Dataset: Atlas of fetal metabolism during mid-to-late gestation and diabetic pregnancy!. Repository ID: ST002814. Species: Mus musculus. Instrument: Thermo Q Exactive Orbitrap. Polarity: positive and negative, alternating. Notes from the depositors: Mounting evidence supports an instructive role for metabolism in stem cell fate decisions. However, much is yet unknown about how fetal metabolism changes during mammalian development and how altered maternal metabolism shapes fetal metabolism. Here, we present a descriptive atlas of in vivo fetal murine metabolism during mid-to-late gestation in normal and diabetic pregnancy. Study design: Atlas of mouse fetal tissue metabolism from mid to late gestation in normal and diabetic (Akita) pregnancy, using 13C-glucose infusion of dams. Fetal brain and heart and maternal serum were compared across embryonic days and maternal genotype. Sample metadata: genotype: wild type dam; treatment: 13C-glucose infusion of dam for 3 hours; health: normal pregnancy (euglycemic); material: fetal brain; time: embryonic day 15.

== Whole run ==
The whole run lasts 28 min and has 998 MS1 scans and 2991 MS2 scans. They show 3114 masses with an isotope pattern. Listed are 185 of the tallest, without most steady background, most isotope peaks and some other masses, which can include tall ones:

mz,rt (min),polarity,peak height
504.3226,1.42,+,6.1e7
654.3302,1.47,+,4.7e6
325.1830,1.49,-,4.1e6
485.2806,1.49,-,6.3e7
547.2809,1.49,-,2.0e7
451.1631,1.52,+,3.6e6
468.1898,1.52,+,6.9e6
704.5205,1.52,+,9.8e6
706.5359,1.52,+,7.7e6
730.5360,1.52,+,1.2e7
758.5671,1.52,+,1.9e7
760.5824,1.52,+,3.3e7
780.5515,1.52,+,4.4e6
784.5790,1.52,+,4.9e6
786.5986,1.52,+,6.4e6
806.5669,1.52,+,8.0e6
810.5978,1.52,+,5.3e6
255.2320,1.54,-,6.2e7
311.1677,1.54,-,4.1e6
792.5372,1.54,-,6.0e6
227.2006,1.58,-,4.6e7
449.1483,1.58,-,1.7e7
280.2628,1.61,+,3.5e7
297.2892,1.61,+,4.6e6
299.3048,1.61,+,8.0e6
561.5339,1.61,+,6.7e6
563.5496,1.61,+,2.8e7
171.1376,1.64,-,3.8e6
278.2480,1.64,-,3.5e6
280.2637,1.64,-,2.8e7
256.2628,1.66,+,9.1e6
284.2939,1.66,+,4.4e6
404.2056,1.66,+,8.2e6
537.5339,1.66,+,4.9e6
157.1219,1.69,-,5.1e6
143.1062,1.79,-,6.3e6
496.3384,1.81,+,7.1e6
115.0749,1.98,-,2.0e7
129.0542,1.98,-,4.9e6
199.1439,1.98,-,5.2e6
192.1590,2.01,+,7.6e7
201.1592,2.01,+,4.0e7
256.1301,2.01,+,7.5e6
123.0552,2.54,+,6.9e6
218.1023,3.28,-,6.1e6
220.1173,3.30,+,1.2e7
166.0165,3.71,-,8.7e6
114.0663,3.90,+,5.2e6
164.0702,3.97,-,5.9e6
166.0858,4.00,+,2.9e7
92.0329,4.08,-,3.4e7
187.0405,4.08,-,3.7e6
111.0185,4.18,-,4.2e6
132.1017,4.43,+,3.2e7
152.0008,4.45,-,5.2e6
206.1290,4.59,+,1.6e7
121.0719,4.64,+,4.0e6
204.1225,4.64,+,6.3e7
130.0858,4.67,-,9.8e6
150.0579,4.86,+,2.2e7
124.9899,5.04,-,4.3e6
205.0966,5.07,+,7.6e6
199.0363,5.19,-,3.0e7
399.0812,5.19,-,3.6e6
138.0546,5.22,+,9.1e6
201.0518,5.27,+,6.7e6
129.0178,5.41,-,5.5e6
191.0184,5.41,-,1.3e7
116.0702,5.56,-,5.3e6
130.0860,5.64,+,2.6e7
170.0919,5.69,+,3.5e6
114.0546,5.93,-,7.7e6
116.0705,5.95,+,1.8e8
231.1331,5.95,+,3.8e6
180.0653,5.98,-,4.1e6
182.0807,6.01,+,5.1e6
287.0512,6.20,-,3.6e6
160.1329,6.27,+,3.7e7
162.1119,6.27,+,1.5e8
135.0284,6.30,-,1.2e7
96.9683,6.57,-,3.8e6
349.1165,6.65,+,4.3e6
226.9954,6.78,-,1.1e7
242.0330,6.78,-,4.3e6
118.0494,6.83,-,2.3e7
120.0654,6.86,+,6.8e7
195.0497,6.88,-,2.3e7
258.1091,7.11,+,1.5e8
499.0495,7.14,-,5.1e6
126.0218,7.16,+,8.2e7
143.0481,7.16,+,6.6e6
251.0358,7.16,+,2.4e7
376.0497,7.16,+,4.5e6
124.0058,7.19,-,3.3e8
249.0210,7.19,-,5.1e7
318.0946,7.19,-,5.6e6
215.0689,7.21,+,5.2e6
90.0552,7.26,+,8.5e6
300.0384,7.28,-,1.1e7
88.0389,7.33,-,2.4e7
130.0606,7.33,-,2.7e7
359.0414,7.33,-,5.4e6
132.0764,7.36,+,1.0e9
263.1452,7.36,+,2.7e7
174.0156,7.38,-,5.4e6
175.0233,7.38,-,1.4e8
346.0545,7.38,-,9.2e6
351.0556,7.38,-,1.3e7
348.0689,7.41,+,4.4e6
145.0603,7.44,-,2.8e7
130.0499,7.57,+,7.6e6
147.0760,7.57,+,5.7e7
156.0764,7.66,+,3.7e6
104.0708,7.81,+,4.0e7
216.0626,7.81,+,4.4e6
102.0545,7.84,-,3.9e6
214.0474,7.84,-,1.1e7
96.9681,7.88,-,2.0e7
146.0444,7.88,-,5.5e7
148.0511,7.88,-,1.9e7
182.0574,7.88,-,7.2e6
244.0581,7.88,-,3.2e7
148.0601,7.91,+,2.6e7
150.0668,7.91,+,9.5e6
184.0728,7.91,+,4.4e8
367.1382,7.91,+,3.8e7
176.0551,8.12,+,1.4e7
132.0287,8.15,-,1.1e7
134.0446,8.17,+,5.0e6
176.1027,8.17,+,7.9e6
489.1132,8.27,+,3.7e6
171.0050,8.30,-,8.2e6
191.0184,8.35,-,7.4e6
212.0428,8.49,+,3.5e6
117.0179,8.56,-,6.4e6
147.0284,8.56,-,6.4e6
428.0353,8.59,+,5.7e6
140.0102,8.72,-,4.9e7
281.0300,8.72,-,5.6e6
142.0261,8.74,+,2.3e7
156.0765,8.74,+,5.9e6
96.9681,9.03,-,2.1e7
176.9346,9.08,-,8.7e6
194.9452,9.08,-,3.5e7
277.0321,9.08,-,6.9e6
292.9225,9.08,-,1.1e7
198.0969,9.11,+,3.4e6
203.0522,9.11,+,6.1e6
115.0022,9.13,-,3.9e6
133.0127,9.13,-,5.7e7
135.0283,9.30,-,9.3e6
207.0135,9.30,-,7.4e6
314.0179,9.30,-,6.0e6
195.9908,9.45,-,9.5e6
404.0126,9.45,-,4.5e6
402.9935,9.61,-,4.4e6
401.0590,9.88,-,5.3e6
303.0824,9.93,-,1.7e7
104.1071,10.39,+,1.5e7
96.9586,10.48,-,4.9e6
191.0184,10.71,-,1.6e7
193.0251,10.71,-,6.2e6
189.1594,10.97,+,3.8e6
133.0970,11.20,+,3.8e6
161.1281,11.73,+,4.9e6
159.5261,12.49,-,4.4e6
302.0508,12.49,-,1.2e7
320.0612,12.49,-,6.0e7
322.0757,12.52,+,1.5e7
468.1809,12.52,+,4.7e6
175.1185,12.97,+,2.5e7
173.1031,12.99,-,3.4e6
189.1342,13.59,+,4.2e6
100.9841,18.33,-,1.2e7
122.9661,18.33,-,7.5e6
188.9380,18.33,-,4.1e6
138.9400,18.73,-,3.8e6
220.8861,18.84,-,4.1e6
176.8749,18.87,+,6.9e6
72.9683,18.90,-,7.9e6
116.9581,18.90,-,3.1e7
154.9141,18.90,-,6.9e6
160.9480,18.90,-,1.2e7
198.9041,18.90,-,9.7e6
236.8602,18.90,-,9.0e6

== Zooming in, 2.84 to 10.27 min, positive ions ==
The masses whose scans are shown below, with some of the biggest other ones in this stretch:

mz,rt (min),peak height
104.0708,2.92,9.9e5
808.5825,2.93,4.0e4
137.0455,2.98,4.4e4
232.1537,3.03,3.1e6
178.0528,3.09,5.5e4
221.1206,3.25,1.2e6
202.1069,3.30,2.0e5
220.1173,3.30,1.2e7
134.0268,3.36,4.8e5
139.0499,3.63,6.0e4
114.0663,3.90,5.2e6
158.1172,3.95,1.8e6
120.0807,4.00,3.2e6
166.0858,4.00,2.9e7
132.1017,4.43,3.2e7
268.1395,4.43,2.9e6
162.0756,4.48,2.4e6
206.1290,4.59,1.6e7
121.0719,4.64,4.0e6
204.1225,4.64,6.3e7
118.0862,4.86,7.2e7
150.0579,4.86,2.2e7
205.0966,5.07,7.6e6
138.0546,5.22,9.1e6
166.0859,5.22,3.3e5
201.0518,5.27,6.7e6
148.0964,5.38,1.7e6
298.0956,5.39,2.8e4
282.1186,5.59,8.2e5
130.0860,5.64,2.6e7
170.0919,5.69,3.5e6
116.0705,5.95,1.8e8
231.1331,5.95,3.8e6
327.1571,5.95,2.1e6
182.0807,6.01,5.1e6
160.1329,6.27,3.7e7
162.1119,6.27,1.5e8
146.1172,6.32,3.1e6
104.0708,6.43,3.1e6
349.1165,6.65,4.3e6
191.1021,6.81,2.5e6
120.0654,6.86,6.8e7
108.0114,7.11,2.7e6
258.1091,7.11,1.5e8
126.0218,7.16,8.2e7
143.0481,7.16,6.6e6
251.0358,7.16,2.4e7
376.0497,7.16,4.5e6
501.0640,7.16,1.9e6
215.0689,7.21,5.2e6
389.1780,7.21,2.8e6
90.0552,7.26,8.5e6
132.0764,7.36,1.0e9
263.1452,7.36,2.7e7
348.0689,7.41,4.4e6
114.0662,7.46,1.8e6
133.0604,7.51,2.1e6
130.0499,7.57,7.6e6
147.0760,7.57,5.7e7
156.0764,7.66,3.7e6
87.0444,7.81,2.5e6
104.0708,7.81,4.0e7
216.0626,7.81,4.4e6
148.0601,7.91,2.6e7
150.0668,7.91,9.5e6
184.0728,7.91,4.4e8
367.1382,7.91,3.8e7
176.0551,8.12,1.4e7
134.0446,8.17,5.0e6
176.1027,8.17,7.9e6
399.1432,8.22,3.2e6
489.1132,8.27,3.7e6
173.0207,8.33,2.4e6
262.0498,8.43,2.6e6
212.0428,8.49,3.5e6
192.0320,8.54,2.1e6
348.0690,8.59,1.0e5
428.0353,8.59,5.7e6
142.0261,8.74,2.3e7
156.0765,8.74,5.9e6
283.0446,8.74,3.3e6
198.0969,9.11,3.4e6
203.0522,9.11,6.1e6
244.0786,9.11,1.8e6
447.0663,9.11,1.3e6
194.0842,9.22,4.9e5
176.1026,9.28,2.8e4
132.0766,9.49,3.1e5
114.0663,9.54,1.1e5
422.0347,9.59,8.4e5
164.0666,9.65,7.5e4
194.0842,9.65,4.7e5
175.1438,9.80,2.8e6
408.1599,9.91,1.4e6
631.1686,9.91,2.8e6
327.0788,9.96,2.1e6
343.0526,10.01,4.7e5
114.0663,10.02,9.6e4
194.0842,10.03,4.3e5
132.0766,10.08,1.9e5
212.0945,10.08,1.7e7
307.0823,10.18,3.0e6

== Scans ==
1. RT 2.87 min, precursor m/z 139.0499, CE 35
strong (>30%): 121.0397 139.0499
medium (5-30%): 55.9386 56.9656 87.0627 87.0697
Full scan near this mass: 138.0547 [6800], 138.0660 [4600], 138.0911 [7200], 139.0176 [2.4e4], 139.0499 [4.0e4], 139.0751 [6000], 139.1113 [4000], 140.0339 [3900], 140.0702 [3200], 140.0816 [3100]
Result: C6H7N2O2+; most likely C6H6N2O2 as [M+H]+. No structure assigned. (p = 0.72).
Ranked candidates for C6H6N2O2 [M+H]+: Urocanic acid, O=C(O)C=Cc1cnc[nH]1, p=0.32; 2-aminonicotinic acid, Nc1ncccc1C(=O)O, p=0.11; Nicoxamat, O=C(NO)c1cccnc1, p=0.10; not listed, p=0.47
Assigned peaks: m/z 121.0397 C6H5N2O+ (H2O lost); m/z 139.0499 C6H7N2O2+ (precursor)

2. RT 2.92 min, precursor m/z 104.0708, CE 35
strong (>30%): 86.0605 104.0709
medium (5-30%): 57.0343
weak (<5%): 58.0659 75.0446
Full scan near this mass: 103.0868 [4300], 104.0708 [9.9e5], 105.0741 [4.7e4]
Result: Tentatively 3-aminoisobutanoic acid, CC(CN)C(=O)O or a related isomer (C4H9NO2, [M+H]+). (p = 0.70).
Ranked candidates for C4H9NO2 [M+H]+: 3-aminoisobutanoic acid, CC(CN)C(=O)O, p=0.40; not listed, p=0.60
Assigned peaks: m/z 57.0343 C3H5O+ (CH5NO lost); m/z 58.0659 C3H8N+ (CH2O2 lost); m/z 75.0446 C3H7O2+ (CH3N lost); m/z 86.0605 C4H8NO+ (H2O lost); m/z 104.0709 C4H10NO2+ (precursor)

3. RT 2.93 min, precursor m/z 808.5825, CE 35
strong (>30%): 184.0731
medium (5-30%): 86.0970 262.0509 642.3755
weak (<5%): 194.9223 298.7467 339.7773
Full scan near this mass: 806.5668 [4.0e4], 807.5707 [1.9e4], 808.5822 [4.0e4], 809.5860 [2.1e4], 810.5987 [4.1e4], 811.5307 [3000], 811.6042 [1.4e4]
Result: C46H83NO8P+; most likely C46H82NO8P as [M+H]+. No structure assigned. (p = 0.84). Likely class: Glycerophospholipids.
Assigned peaks: m/z 86.0970 C5H12N+; m/z 184.0731 C5H15NO4P+

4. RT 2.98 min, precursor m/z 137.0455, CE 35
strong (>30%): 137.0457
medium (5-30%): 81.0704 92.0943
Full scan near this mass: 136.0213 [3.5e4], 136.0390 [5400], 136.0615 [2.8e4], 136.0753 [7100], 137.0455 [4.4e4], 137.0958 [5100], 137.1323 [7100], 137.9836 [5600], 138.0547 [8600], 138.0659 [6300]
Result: Composition C5H5N4O+; not identified further. This scan alone may not settle the call.

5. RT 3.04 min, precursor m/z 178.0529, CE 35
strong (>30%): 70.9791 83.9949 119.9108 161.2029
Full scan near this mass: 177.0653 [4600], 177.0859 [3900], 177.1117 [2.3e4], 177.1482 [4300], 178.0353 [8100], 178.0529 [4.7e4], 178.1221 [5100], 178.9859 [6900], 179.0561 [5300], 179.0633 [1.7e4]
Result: Best ion formula, uncertain: C6H12NO3S+. This scan alone may not settle the call. Much of the strong signal is not assigned to this ion.

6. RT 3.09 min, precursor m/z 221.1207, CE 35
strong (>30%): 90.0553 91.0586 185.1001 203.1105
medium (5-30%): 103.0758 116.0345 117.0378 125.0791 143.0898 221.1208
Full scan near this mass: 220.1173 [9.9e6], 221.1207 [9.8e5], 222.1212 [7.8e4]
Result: Composition C9H18NO5+; not identified further. What was isolated is the M+1 isotope of that ion.

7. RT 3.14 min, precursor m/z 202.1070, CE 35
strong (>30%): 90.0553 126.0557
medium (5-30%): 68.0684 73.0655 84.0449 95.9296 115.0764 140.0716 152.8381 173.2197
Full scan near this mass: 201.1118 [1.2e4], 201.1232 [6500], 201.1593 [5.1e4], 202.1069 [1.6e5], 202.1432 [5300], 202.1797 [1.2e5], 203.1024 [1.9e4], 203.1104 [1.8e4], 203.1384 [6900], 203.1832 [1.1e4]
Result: C9H16NO4+; most likely C9H15NO4 as [M+H]+. No structure assigned. (p = 0.72). Likely class: Carboxylic acids and derivatives. This scan alone may not settle the call.
Ranked candidates for C9H15NO4 [M+H]+: 2-(2-oxohexanoylamino)propanoic acid, CCCCC(=O)C(=O)NC(C)C(=O)O, p=0.09; 3-hydroxy-2-(3-methylbut-2-enoylamino)butanoic acid, CC(C)=CC(=O)NC(C(=O)O)C(C)O, p=0.04; 3-hydroxy-2-(pent-4-enoylamino)butanoic acid, C=CCCC(=O)NC(C(=O)O)C(C)O, p=0.04; not listed, p=0.83
Assigned peaks: m/z 73.0655 C4H9O+ (C5H7NO3 lost); m/z 84.0449 C4H6NO+ (C5H10O3 lost); m/z 90.0553 C3H8NO2+ (C6H8O2 lost); m/z 126.0557 C6H8NO2+ (C3H8O2 lost)

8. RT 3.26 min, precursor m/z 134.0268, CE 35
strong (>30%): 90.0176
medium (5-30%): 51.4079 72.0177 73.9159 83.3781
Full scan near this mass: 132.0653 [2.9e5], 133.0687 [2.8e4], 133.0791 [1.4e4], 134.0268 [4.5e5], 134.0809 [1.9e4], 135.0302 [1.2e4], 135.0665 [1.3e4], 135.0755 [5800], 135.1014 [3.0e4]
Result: Best ion formula, uncertain: C4H8NO2S+. Much of the strong signal is not assigned to this ion.

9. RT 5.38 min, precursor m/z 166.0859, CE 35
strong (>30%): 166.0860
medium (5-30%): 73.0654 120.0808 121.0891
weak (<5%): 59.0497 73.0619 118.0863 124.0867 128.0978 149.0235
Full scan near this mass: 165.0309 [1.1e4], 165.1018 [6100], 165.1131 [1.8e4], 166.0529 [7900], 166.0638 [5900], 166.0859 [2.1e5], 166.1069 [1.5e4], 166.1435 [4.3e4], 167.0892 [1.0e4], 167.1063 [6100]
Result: C9H12NO2+; most likely C9H11NO2 as [M+H]+. No structure assigned. (p = 0.74).
Ranked candidates for C9H11NO2 [M+H]+: Phenylalanine, NC(Cc1ccccc1)C(=O)O, p=0.30; not listed, p=0.70
Assigned peaks: m/z 59.0497 C3H7O+ (C6H5NO lost); m/z 73.0654 C4H9O+ (C5H3NO lost); m/z 120.0808 C8H10N+ (CH2O2 lost); m/z 121.0891 C8H11N+•; m/z 166.0860 C9H12NO2+ (precursor)

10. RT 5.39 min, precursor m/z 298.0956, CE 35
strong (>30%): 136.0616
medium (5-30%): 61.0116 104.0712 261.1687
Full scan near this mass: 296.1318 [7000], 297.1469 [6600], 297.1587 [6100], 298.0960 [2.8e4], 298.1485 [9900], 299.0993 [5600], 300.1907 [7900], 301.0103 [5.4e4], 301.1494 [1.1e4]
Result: Composition C11H16N5O3S+; not identified further. (p = 0.99).
Assigned peaks: m/z 61.0116 C2H5S+; m/z 104.0712 C4H10NO2+ (C7H6N4OS lost); m/z 136.0616 C5H6N5+ (C6H10O3S lost)

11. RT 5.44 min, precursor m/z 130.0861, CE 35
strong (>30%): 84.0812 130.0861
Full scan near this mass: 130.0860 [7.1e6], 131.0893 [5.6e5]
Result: C6H12NO2+; most likely C6H11NO2 as [M+H]+. No structure assigned. (p = 0.97). Likely class: Carboxylic acids and derivatives.
Assigned peaks: m/z 84.0812 C5H10N+ (CH2O2 lost); m/z 130.0861 C6H12NO2+ (precursor)

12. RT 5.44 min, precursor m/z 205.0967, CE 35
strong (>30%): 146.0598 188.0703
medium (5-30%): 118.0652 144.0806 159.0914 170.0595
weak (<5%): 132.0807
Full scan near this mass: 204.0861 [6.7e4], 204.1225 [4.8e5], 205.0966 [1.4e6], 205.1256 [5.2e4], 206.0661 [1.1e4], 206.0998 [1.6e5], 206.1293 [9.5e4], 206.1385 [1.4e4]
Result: Putatively Tryptophan (C11H12N2O2, [M+H]+): NC(Cc1c[nH]c2ccccc12)C(=O)O Could also be O=C(O)CNCc1c[nH]c2ccccc12. Compound class: Indoles and derivatives.
Assigned peaks: m/z 118.0652 C8H8N+ (C3H5NO2 lost); m/z 132.0807 C9H10N+ (C2H3NO2 lost); m/z 144.0806 C10H10N+ (CH3NO2 lost); m/z 146.0598 C9H8NO+ (C2H5NO lost); m/z 159.0914 C10H11N2+ (CH2O2 lost); m/z 170.0595 C11H8NO+ (H2O + NH3 lost); m/z 188.0703 C11H10NO2+ (NH3 lost)

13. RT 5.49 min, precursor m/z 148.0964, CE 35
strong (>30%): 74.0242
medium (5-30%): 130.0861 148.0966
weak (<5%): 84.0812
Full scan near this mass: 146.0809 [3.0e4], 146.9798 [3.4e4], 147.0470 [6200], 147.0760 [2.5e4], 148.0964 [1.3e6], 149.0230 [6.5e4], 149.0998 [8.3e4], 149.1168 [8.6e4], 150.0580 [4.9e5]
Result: C6H13NO3, [M+H]+: Hydroxyisoleucine or an isomer (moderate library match). NC(C(=O)O)C(C)C(C)O. Class: Organic acids and derivatives / Carboxylic acids and derivatives.
Assigned peaks: m/z 74.0242 C2H4NO2+ (C4H10O lost); m/z 84.0812 C5H10N+ (CH2O2 + H2O lost); m/z 130.0861 C6H12NO2+ (H2O lost); m/z 148.0966 C6H14NO3+ (precursor)

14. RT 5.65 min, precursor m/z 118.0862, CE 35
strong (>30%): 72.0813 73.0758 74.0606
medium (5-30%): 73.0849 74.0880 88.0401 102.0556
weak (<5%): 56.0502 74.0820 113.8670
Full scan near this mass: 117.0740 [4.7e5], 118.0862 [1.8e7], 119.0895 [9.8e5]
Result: Composition C5H12NO2+; not identified further. (p = 1.00). Likely class: Carboxylic acids and derivatives.
Assigned peaks: m/z 72.0813 C4H10N+ (CH2O2 lost); m/z 74.0606 C3H8NO+ (C2H4O lost); m/z 88.0401 C3H6NO2+ (C2H6 lost); m/z 102.0556 C4H8NO2+ (CH4 lost)

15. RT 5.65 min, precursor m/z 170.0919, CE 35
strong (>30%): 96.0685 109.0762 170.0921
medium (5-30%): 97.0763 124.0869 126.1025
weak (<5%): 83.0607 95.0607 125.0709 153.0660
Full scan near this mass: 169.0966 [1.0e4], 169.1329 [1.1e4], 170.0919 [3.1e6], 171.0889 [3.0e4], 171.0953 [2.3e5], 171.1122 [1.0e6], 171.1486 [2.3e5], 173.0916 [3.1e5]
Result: [M+H]+ of 3-methylhistidine (C7H11N3O2); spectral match. n1cc(CC(N)C(=O)O)n(C)c1 Ambiguous: 1-Methyl-L-histidine (Cn1cnc(CC(N)C(=O)O)c1) fits too. Compound class: Organic acids and derivatives > Carboxylic acids and derivatives.
Assigned peaks: m/z 83.0607 C4H7N2+ (C3H5NO2 lost); m/z 95.0607 C5H7N2+ (C2H5NO2 lost); m/z 97.0763 C5H9N2+ (C2H3NO2 lost); m/z 109.0762 C6H9N2+ (CH3NO2 lost); m/z 124.0869 C6H10N3+ (CH2O2 lost); m/z 125.0709 C6H9N2O+ (CH3NO lost); m/z 126.1025 C6H12N3+ (CO2 lost); m/z 153.0660 C7H9N2O2+ (NH3 lost); m/z 170.0921 C7H12N3O2+ (precursor)

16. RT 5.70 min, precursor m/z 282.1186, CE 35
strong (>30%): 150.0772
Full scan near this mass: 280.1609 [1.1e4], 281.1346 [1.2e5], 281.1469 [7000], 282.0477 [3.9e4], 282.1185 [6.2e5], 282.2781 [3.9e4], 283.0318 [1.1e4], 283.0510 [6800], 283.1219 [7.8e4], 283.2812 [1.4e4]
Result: Composition C11H16N5O4+; not identified further. (p = 1.00).
Assigned peaks: m/z 150.0772 C6H8N5+ (C5H8O4 lost)

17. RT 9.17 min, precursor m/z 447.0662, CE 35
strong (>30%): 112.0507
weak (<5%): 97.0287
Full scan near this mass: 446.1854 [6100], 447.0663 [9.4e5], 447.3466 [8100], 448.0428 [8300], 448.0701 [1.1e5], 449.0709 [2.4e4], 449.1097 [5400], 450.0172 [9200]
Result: [M+H]+ of C11H20N4O11P2; probably Cdp-ethanolamine, NCCOP(=O)(O)OP(=O)(O)OCC1OC(n2ccc(N)nc2=O)C(O)C1O or a near isomer. (p = 0.83). Likely class: Pyrimidine nucleotides.
Ranked candidates for C11H20N4O11P2 [M+H]+: Cdp-ethanolamine, NCCOP(=O)(O)OP(=O)(O)OCC1OC(n2ccc(N)nc2=O)C(O)C1O, p=0.50; NCCOP(=O)(OCC1OC(n2ccc(N)nc2=O)C(O)C1O)OP(=O)(O)O, p=0.04; not listed, p=0.46
Assigned peaks: m/z 97.0287 C5H5O2+; m/z 112.0507 C4H6N3O+

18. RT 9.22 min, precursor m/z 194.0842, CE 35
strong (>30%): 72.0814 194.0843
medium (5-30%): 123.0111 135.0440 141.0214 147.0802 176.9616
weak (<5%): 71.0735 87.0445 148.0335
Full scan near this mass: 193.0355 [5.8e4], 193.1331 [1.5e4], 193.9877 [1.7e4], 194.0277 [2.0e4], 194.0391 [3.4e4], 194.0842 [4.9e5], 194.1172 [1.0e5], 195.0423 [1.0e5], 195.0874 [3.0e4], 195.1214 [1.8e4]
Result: Best ion formula, uncertain: C7H16NO3S+. (p = 0.77).
Assigned peaks: m/z 72.0814 C4H10N+ (C3H6O3S lost); m/z 87.0445 C4H7O2+ (C3H9NOS lost); m/z 123.0111 C3H7O3S+ (C4H9N lost); m/z 194.0843 C7H16NO3S+ (precursor)

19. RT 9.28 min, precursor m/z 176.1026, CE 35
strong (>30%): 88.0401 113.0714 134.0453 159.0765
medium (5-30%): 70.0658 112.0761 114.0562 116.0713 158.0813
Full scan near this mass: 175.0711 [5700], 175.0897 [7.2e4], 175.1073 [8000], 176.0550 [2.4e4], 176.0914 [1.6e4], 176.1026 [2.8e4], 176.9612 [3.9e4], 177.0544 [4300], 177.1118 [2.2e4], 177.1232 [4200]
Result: [M+H]+ of C6H13N3O3, probably Citrulline, NC(=O)NCCCC(N)C(=O)O. (p = 0.90) Likely class: Carboxylic acids and derivatives. The spectrum may be mixed.
Ranked candidates for C6H13N3O3 [M+H]+: Citrulline, NC(=O)NCCCC(N)C(=O)O, p=0.90; not listed, p=0.10
Assigned peaks: m/z 70.0658 C4H8N+ (C2H6N2O3 lost); m/z 88.0401 C3H6NO2+ (C3H8N2O lost); m/z 113.0714 C5H9N2O+ (CH5NO2 lost); m/z 116.0713 C5H10NO2+ (piece *CCCC(N)C(=O)O); m/z 159.0765 C6H11N2O3+ (NH3 lost)

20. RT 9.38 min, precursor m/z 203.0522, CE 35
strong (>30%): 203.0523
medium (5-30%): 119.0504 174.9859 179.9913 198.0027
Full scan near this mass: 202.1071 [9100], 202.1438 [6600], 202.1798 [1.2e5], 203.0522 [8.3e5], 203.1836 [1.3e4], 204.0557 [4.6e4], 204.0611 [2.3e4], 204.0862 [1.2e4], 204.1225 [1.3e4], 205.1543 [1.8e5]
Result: Best ion formula, uncertain: C6H12NaO6+. Another ion of the same compound would help confirm this.

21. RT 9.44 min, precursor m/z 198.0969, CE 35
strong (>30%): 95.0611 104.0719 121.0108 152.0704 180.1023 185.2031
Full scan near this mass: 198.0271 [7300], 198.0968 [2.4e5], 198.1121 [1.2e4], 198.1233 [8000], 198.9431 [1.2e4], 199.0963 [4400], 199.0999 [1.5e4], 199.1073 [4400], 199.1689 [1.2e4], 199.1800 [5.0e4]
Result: Best ion formula, uncertain: C6H16NO6+. This scan alone may not settle the call. Much of the strong signal is not assigned to this ion.

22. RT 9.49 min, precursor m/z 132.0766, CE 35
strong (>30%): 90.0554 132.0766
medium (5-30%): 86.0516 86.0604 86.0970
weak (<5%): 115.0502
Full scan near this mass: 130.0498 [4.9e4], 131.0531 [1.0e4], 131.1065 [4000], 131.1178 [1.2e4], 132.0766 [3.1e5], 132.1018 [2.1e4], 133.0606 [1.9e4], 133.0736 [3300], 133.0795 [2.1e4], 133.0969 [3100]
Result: [M+H]+ of C4H9N3O2; best candidate, uncertain: Creatine, CN(CC(=O)O)C(=N)N. (p = 0.68). Likely class: Carboxylic acids and derivatives.
Ranked candidates for C4H9N3O2 [M+H]+: Creatine, CN(CC(=O)O)C(=N)N, p=0.68; not listed, p=0.32
Assigned peaks: m/z 90.0554 C3H8NO2+ (CH2N2 lost); m/z 132.0766 C4H10N3O2+ (precursor)

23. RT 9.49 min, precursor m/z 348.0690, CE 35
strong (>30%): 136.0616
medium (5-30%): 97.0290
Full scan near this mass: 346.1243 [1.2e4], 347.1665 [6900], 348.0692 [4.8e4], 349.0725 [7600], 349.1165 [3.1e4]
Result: C10H15N5O7P+; most likely C10H14N5O7P as [M+H]+. No structure assigned. (p = 0.77).
Ranked candidates for C10H14N5O7P [M+H]+: adenosine 5'-monophosphate, Nc1ncnc2c1ncn2C1OC(COP(=O)(O)O)C(O)C1O, p=0.44; 2'-Adenylic acid, Nc1ncnc2c1ncn2C1OC(CO)C(O)C1OP(=O)(O)O, p=0.14; N=c1ncn(C2OC(COP(=O)(O)O)C(O)C2O)c2nc[nH]c12, p=0.04; Alpha-adenosine monophosphate, Nc1ncnc2ncn(C3OC(COP(=O)(O)O)C(O)C3O)c12, p=0.04; 3'-AMP, Nc1ncnc2c1ncn2C1OC(CO)C(OP(=O)(O)O)C1O, p=0.03; not listed, p=0.31
Assigned peaks: m/z 97.0290 C5H5O2+; m/z 136.0616 C5H6N5+

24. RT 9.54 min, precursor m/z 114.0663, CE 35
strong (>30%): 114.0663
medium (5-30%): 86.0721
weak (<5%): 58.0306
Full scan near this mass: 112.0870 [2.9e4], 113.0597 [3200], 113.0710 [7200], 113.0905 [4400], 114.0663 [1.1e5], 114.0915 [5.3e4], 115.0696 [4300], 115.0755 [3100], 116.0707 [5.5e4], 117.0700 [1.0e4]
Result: [M+H]+ of C4H7N3O; best candidate, uncertain: Creatinine, CN1CC(=O)NC1=N. This scan alone may not settle the call. (p = 0.58).
Ranked candidates: Creatinine, CN1CC(=O)NC1=N as [M+H]+, p=0.58; Creatine, CN(CC(=O)O)C(=N)N as [M+H-H2O]+, p=0.06; not listed, p=0.36
Assigned peaks: m/z 86.0721 C3H8N3+ (CO lost); m/z 114.0663 C4H8N3O+ (precursor)

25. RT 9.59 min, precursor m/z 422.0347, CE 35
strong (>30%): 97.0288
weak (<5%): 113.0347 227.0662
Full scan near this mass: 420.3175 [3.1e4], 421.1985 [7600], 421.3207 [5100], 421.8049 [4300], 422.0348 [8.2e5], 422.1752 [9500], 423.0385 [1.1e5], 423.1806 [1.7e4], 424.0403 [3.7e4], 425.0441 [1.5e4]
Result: [M+NH4]+ of C9H14N2O12P2, probably Uridine 5'-diphosphate, O=c1ccn(C2OC(COP(=O)(O)OP(=O)(O)O)C(O)C2O)c(=O)[nH]1. (p = 0.88). Likely class: Pyrimidine nucleotides.
Ranked candidates for C9H14N2O12P2 [M+NH4]+: Uridine 5'-diphosphate, O=c1ccn(C2OC(COP(=O)(O)OP(=O)(O)O)C(O)C2O)c(=O)[nH]1, p=0.88; not listed, p=0.12
Assigned peaks: m/z 97.0288 C5H5O2+; m/z 113.0347 C4H5N2O2+ (piece *n1ccc(=O)[nH]c1=O)

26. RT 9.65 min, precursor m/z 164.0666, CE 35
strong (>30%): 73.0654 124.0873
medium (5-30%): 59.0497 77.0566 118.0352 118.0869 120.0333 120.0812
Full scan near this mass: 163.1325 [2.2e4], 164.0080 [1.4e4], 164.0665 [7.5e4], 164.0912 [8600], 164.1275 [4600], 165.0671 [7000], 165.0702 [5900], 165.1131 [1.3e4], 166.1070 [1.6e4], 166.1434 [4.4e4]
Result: No formula scored well. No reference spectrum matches.

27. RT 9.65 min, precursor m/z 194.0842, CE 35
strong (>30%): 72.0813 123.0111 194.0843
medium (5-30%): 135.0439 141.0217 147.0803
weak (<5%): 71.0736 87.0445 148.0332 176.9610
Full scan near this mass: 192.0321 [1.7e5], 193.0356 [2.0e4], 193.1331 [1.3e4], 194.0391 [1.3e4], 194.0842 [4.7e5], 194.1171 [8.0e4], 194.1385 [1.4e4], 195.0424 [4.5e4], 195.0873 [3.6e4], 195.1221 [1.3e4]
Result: Best ion formula, uncertain: C7H16NO3S+. (p = 0.77).
Assigned peaks: m/z 72.0813 C4H10N+ (C3H6O3S lost); m/z 87.0445 C4H7O2+ (C3H9NOS lost); m/z 123.0111 C3H7O3S+ (C4H9N lost); m/z 194.0843 C7H16NO3S+ (precursor)

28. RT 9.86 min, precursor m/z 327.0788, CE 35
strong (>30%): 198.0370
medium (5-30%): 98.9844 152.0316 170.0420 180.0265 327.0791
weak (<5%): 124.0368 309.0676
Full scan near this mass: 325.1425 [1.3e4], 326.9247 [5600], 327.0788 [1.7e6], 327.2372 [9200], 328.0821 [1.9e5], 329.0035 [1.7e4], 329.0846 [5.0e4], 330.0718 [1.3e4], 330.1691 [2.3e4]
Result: Composition C11H16N2NaO8+; not identified further. (p = 1.00). Likely class: Carboxylic acids and derivatives.
Assigned peaks: m/z 124.0368 C4H7NNaO2+; m/z 152.0316 C5H7NNaO3+ (C6H9NO5 lost); m/z 170.0420 C5H9NNaO4+ (C6H7NO4 lost); m/z 180.0265 C6H7NNaO4+ (C5H9NO4 lost); m/z 198.0370 C6H9NNaO5+ (C5H7NO3 lost); m/z 327.0791 C11H16N2NaO8+ (precursor)

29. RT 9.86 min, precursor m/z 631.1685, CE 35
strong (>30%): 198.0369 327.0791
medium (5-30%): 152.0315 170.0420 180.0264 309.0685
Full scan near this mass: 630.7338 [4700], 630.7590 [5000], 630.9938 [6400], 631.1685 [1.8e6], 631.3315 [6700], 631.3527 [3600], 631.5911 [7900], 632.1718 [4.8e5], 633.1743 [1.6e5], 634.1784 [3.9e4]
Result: Comes out with scan 28, and together they fit one molecule, C11H16N2O8, as [M+Na]+ there and [2M+Na]+ here. The ion is then C22H32N4NaO16+.
Assigned peaks: m/z 152.0315 C5H7NNaO3+; m/z 170.0420 C5H9NNaO4+; m/z 180.0264 C6H7NNaO4+; m/z 198.0369 C6H9NNaO5+

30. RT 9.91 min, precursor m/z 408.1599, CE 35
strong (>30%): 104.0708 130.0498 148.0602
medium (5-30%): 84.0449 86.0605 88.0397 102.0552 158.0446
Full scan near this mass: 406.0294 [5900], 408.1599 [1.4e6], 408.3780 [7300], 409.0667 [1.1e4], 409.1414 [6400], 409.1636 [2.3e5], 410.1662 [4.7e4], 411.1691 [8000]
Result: By mass alone: 130.0498 C5H8NO3+, 104.0708 C4H10NO2+, 102.0552 C4H8NO2+, 88.0397 C3H6NO2+, 86.0605 C4H8NO+, 84.0449 C4H6NO+. No formula scored well. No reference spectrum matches.

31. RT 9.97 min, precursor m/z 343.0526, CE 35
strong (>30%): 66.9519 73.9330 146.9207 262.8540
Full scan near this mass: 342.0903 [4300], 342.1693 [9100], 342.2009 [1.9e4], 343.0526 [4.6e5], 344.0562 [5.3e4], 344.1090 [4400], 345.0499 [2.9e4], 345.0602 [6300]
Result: Appears at about the same time as scan 28, and the two masses fit one molecule, C11H16N2O8, as [M+Na]+ there and [M+K]+ here. Without that clue: Reads as inorganic or metal-containing ion. (p = 0.65)

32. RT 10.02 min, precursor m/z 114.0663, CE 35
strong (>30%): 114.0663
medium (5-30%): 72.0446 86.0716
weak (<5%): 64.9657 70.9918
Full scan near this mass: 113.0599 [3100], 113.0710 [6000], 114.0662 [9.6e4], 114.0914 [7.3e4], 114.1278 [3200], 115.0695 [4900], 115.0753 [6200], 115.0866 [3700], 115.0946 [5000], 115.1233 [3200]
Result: Best ion formula, uncertain: C4H8N3O+. (p = 0.70).
Ranked candidates for C4H7N3O [M+H]+: Creatinine, Cn1cc(O)nc1N, p=0.27; not listed, p=0.73
Assigned peaks: m/z 72.0446 C3H6NO+ (CH2N2 lost); m/z 86.0716 C3H8N3+ (CO lost); m/z 114.0663 C4H8N3O+ (precursor)

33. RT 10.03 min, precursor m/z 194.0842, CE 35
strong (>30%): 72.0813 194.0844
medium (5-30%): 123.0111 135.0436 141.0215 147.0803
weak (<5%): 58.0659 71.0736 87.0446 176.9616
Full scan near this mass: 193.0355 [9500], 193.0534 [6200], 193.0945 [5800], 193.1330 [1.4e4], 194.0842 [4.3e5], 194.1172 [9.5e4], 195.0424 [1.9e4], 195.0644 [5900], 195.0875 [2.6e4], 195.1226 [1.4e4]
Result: Best ion formula, uncertain: C7H16NO3S+. (p = 0.77).
Assigned peaks: m/z 72.0813 C4H10N+ (C3H6O3S lost); m/z 87.0446 C4H7O2+ (C3H9NOS lost); m/z 123.0111 C3H7O3S+ (C4H9N lost); m/z 194.0844 C7H16NO3S+ (precursor)

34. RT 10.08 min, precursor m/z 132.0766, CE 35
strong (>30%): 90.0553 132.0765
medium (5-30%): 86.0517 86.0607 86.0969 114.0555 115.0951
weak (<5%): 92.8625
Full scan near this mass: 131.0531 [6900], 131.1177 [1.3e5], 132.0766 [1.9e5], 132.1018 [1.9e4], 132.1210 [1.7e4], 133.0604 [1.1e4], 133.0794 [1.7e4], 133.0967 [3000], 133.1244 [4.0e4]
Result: [M+H]+ of C4H9N3O2; best candidate, uncertain: Creatine, CN(CC(=O)O)C(=N)N. (p = 0.66). Likely class: Carboxylic acids and derivatives.
Ranked candidates for C4H9N3O2 [M+H]+: Creatine, CN(CC(=O)O)C(=N)N, p=0.66; not listed, p=0.34
Assigned peaks: m/z 90.0553 C3H8NO2+ (CH2N2 lost); m/z 132.0765 C4H10N3O2+ (precursor)

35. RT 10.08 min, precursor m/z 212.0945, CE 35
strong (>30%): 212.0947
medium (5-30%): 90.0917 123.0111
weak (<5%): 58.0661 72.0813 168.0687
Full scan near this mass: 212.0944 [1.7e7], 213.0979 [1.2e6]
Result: Composition C7H18NO4S+; not identified further. (p = 1.00). Likely class: Organic sulfonic acids and derivatives.
Assigned peaks: m/z 58.0661 C3H8N+ (C4H10O4S lost); m/z 72.0813 C4H10N+ (C3H8O4S lost); m/z 90.0917 C4H12NO+ (C3H6O3S lost); m/z 123.0111 C3H7O3S+ (C4H11NO lost); m/z 168.0687 C5H14NO3S+ (C2H4O lost); m/z 212.0947 C7H18NO4S+ (precursor)

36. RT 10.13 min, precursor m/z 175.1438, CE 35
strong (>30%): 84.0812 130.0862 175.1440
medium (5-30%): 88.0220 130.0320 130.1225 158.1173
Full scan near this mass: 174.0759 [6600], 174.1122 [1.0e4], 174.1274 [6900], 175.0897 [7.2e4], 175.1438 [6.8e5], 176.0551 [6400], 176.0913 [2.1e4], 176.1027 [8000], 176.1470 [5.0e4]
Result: C8H19N2O2+; most likely C8H18N2O2 as [M+H]+. No structure assigned. (p = 0.81). Likely class: Carboxylic acids and derivatives.
Ranked candidates for C8H18N2O2 [M+H]+: N6,N6-Dimethyllysine, CN(C)CCCCC(N)C(=O)O, p=0.38; 2-amino-6-(ethylamino)hexanoic acid, CCNCCCCC(N)C(=O)O, p=0.05; not listed, p=0.57
Assigned peaks: m/z 84.0812 C5H10N+ (C3H9NO2 lost); m/z 130.0862 C6H12NO2+ (C2H7N lost); m/z 130.1225 C7H16NO+ (CH3NO lost); m/z 158.1173 C8H16NO2+ (NH3 lost); m/z 175.1440 C8H19N2O2+ (precursor)

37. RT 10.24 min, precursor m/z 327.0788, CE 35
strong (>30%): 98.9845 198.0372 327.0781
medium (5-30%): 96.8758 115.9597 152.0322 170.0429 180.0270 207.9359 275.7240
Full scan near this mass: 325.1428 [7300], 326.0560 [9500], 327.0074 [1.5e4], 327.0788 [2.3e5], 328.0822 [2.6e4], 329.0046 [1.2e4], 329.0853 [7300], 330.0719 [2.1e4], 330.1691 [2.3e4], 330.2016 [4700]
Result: C11H16N2NaO8+; most likely C11H16N2O8 as [M+Na]+. No structure assigned. (p = 0.99).
Ranked candidates for C11H16N2O8 [M+Na]+: spaglumic acid, CC(=O)NC(CC(=O)O)C(=O)NC(CCC(=O)O)C(=O)O, p=0.10; CC(=O)NC(CC(=O)NC(CCC(=O)O)C(=O)O)C(=O)O, p=0.06; O=CNC(CCC(=O)O)C(=O)NC(CCC(=O)O)C(=O)O (in silico), p=0.05; not listed, p=0.79
Assigned peaks: m/z 152.0322 C5H7NNaO3+ (C6H9NO5 lost); m/z 170.0429 C5H9NNaO4+ (C6H7NO4 lost); m/z 180.0270 C6H7NNaO4+ (C5H9NO4 lost); m/z 198.0372 C6H9NNaO5+ (C5H7NO3 lost); m/z 327.0781 C11H16N2NaO8+ (precursor)

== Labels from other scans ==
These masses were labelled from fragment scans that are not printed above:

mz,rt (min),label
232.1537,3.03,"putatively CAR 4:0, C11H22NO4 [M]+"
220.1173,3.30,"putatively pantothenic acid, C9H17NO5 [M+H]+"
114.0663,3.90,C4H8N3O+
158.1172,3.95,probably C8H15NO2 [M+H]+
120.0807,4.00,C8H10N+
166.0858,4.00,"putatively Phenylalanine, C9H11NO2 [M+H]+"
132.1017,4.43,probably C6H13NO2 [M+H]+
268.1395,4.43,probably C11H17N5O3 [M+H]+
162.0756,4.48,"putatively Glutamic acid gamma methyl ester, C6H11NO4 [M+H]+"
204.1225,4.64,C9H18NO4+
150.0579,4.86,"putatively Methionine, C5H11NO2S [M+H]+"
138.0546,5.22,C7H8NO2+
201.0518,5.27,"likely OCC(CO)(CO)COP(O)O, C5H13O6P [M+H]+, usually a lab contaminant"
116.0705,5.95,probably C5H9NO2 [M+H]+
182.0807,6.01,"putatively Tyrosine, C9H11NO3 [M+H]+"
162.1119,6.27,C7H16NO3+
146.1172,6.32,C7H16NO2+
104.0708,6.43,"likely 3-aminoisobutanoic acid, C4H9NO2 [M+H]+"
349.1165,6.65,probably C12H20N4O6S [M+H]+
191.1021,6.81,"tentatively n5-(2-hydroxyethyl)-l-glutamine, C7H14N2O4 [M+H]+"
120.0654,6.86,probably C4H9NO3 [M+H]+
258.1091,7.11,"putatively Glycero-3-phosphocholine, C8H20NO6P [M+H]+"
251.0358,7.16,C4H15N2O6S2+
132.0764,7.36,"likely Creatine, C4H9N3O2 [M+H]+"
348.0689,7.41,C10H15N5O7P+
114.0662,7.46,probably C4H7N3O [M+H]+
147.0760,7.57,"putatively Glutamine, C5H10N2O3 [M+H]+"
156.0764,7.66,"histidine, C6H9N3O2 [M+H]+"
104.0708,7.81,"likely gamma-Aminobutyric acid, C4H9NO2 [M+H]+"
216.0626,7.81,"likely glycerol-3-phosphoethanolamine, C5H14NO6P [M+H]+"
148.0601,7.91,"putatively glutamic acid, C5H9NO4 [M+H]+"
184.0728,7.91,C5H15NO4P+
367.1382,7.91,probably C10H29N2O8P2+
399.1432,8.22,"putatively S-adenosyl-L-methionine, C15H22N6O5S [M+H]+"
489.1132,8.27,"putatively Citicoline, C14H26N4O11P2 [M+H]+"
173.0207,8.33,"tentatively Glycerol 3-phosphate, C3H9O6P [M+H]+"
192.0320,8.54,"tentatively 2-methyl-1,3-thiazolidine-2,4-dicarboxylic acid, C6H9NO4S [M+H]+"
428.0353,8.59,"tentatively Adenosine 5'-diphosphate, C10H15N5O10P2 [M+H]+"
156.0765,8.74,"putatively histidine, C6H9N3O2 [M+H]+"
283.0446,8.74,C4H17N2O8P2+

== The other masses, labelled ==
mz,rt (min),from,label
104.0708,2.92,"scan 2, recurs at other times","tentatively 3-aminoisobutanoic acid or an isomer, C4H9NO2 [M+H]+ (perhaps background, or a peak's tail)"
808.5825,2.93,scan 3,probably C46H82NO8P [M+H]+
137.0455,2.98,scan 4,probably C5H5N4O+
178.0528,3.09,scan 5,tentatively C6H12NO3S+ (the spectrum may be mixed)
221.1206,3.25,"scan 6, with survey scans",probably an isotope peak of 220.1173
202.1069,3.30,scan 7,probably C9H15NO4 [M+H]+
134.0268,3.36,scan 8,tentatively C4H8NO2S+ (the spectrum may be mixed)
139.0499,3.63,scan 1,probably C6H6N2O2 [M+H]+
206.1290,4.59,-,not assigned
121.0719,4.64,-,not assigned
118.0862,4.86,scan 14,C5H12NO2+
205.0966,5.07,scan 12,"putatively Tryptophan or an isomer, C11H12N2O2 [M+H]+"
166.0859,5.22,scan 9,probably C9H11NO2 [M+H]+
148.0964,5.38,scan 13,"tentatively Hydroxyisoleucine or an isomer, C6H13NO3 [M+H]+"
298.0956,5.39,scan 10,C11H16N5O3S+
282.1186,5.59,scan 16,C11H16N5O4+
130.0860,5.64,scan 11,probably C6H11NO2 [M+H]+
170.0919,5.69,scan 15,"putatively 3-methylhistidine or an isomer, C7H11N3O2 [M+H]+"
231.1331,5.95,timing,probably [2M+H]+ of the molecule that gives 116.0705 (C5H9NO2)
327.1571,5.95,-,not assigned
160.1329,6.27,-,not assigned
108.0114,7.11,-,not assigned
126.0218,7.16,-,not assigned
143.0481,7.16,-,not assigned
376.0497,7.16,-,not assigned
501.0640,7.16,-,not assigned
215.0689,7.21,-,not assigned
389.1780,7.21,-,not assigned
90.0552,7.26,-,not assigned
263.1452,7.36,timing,probably [2M+H]+ of the molecule that gives 132.0764 (likely Creatine)
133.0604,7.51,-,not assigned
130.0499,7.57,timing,probably [M+H-NH3]+ of the molecule that gives 147.0760 (putatively Glutamine)
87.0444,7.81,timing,probably [M+H-NH3]+ of the molecule that gives 104.0708 (likely gamma-Aminobutyric acid)
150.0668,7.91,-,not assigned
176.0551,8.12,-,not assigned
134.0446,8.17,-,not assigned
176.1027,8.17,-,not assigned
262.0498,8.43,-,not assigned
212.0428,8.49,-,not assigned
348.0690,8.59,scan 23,probably C10H14N5O7P [M+H]+
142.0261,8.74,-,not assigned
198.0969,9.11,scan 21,tentatively C6H16NO6+ (the spectrum may be mixed)
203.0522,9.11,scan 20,tentatively C6H12NaO6+
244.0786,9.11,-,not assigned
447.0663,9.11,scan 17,"likely Cdp-ethanolamine or an isomer, C11H20N4O11P2 [M+H]+"
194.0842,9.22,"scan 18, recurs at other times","tentatively C7H16NO3S+ (perhaps background, or a peak's tail)"
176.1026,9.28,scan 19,"likely Citrulline, C6H13N3O3 [M+H]+ (the spectrum may be mixed)"
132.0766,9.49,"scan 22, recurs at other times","tentatively Creatine, C4H9N3O2 [M+H]+ (perhaps background, or a peak's tail)"
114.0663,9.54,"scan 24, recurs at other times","tentatively Creatinine, C4H7N3O [M+H]+ (perhaps background, or a peak's tail)"
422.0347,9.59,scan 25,"likely Uridine 5'-diphosphate, C9H14N2O12P2 [M+NH4]+"
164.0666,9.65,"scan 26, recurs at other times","not assigned (perhaps background, or a peak's tail)"
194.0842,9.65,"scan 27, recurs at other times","tentatively C7H16NO3S+ (perhaps background, or a peak's tail)"
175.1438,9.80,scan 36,probably C8H18N2O2 [M+H]+
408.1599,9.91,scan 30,not assigned
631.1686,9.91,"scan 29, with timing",probably [2M+Na]+ of the molecule that gives 327.0788 (C11H16N2O8)
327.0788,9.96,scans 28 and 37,probably C11H16N2O8 [M+Na]+
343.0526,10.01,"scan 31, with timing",probably [M+K]+ of the molecule that gives 327.0788 (C11H16N2O8)
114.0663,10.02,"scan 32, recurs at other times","tentatively C4H8N3O+ (perhaps background, or a peak's tail)"
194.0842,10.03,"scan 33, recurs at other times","tentatively C7H16NO3S+ (perhaps background, or a peak's tail)"
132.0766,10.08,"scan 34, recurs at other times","tentatively Creatine, C4H9N3O2 [M+H]+ (perhaps background, or a peak's tail)"
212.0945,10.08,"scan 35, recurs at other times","C7H18NO4S+ (perhaps background, or a peak's tail)"
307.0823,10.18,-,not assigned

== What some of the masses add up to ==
- At 5.95 min, 2 masses probably come from one molecule, C5H9NO2: 116.0705 [M+H]+ and 231.1331 [2M+H]+.
- At 7.36 min, 2 masses probably come from one molecule, likely Creatine (C4H9N3O2): 132.0764 [M+H]+ and 263.1452 [2M+H]+.
- At 7.57 min, 2 masses probably come from one molecule, putatively Glutamine (C5H10N2O3): 147.0760 [M+H]+ and 130.0499 [M+H-NH3]+.
- At 7.81 min, 2 masses probably come from one molecule, likely gamma-Aminobutyric acid (C4H9NO2): 104.0708 [M+H]+ and 87.0444 [M+H-NH3]+.
- At 9.96 min, 3 masses probably come from one molecule, C11H16N2O8: 327.0788 [M+Na]+, 343.0526 [M+K]+ and 631.1686 [2M+Na]+.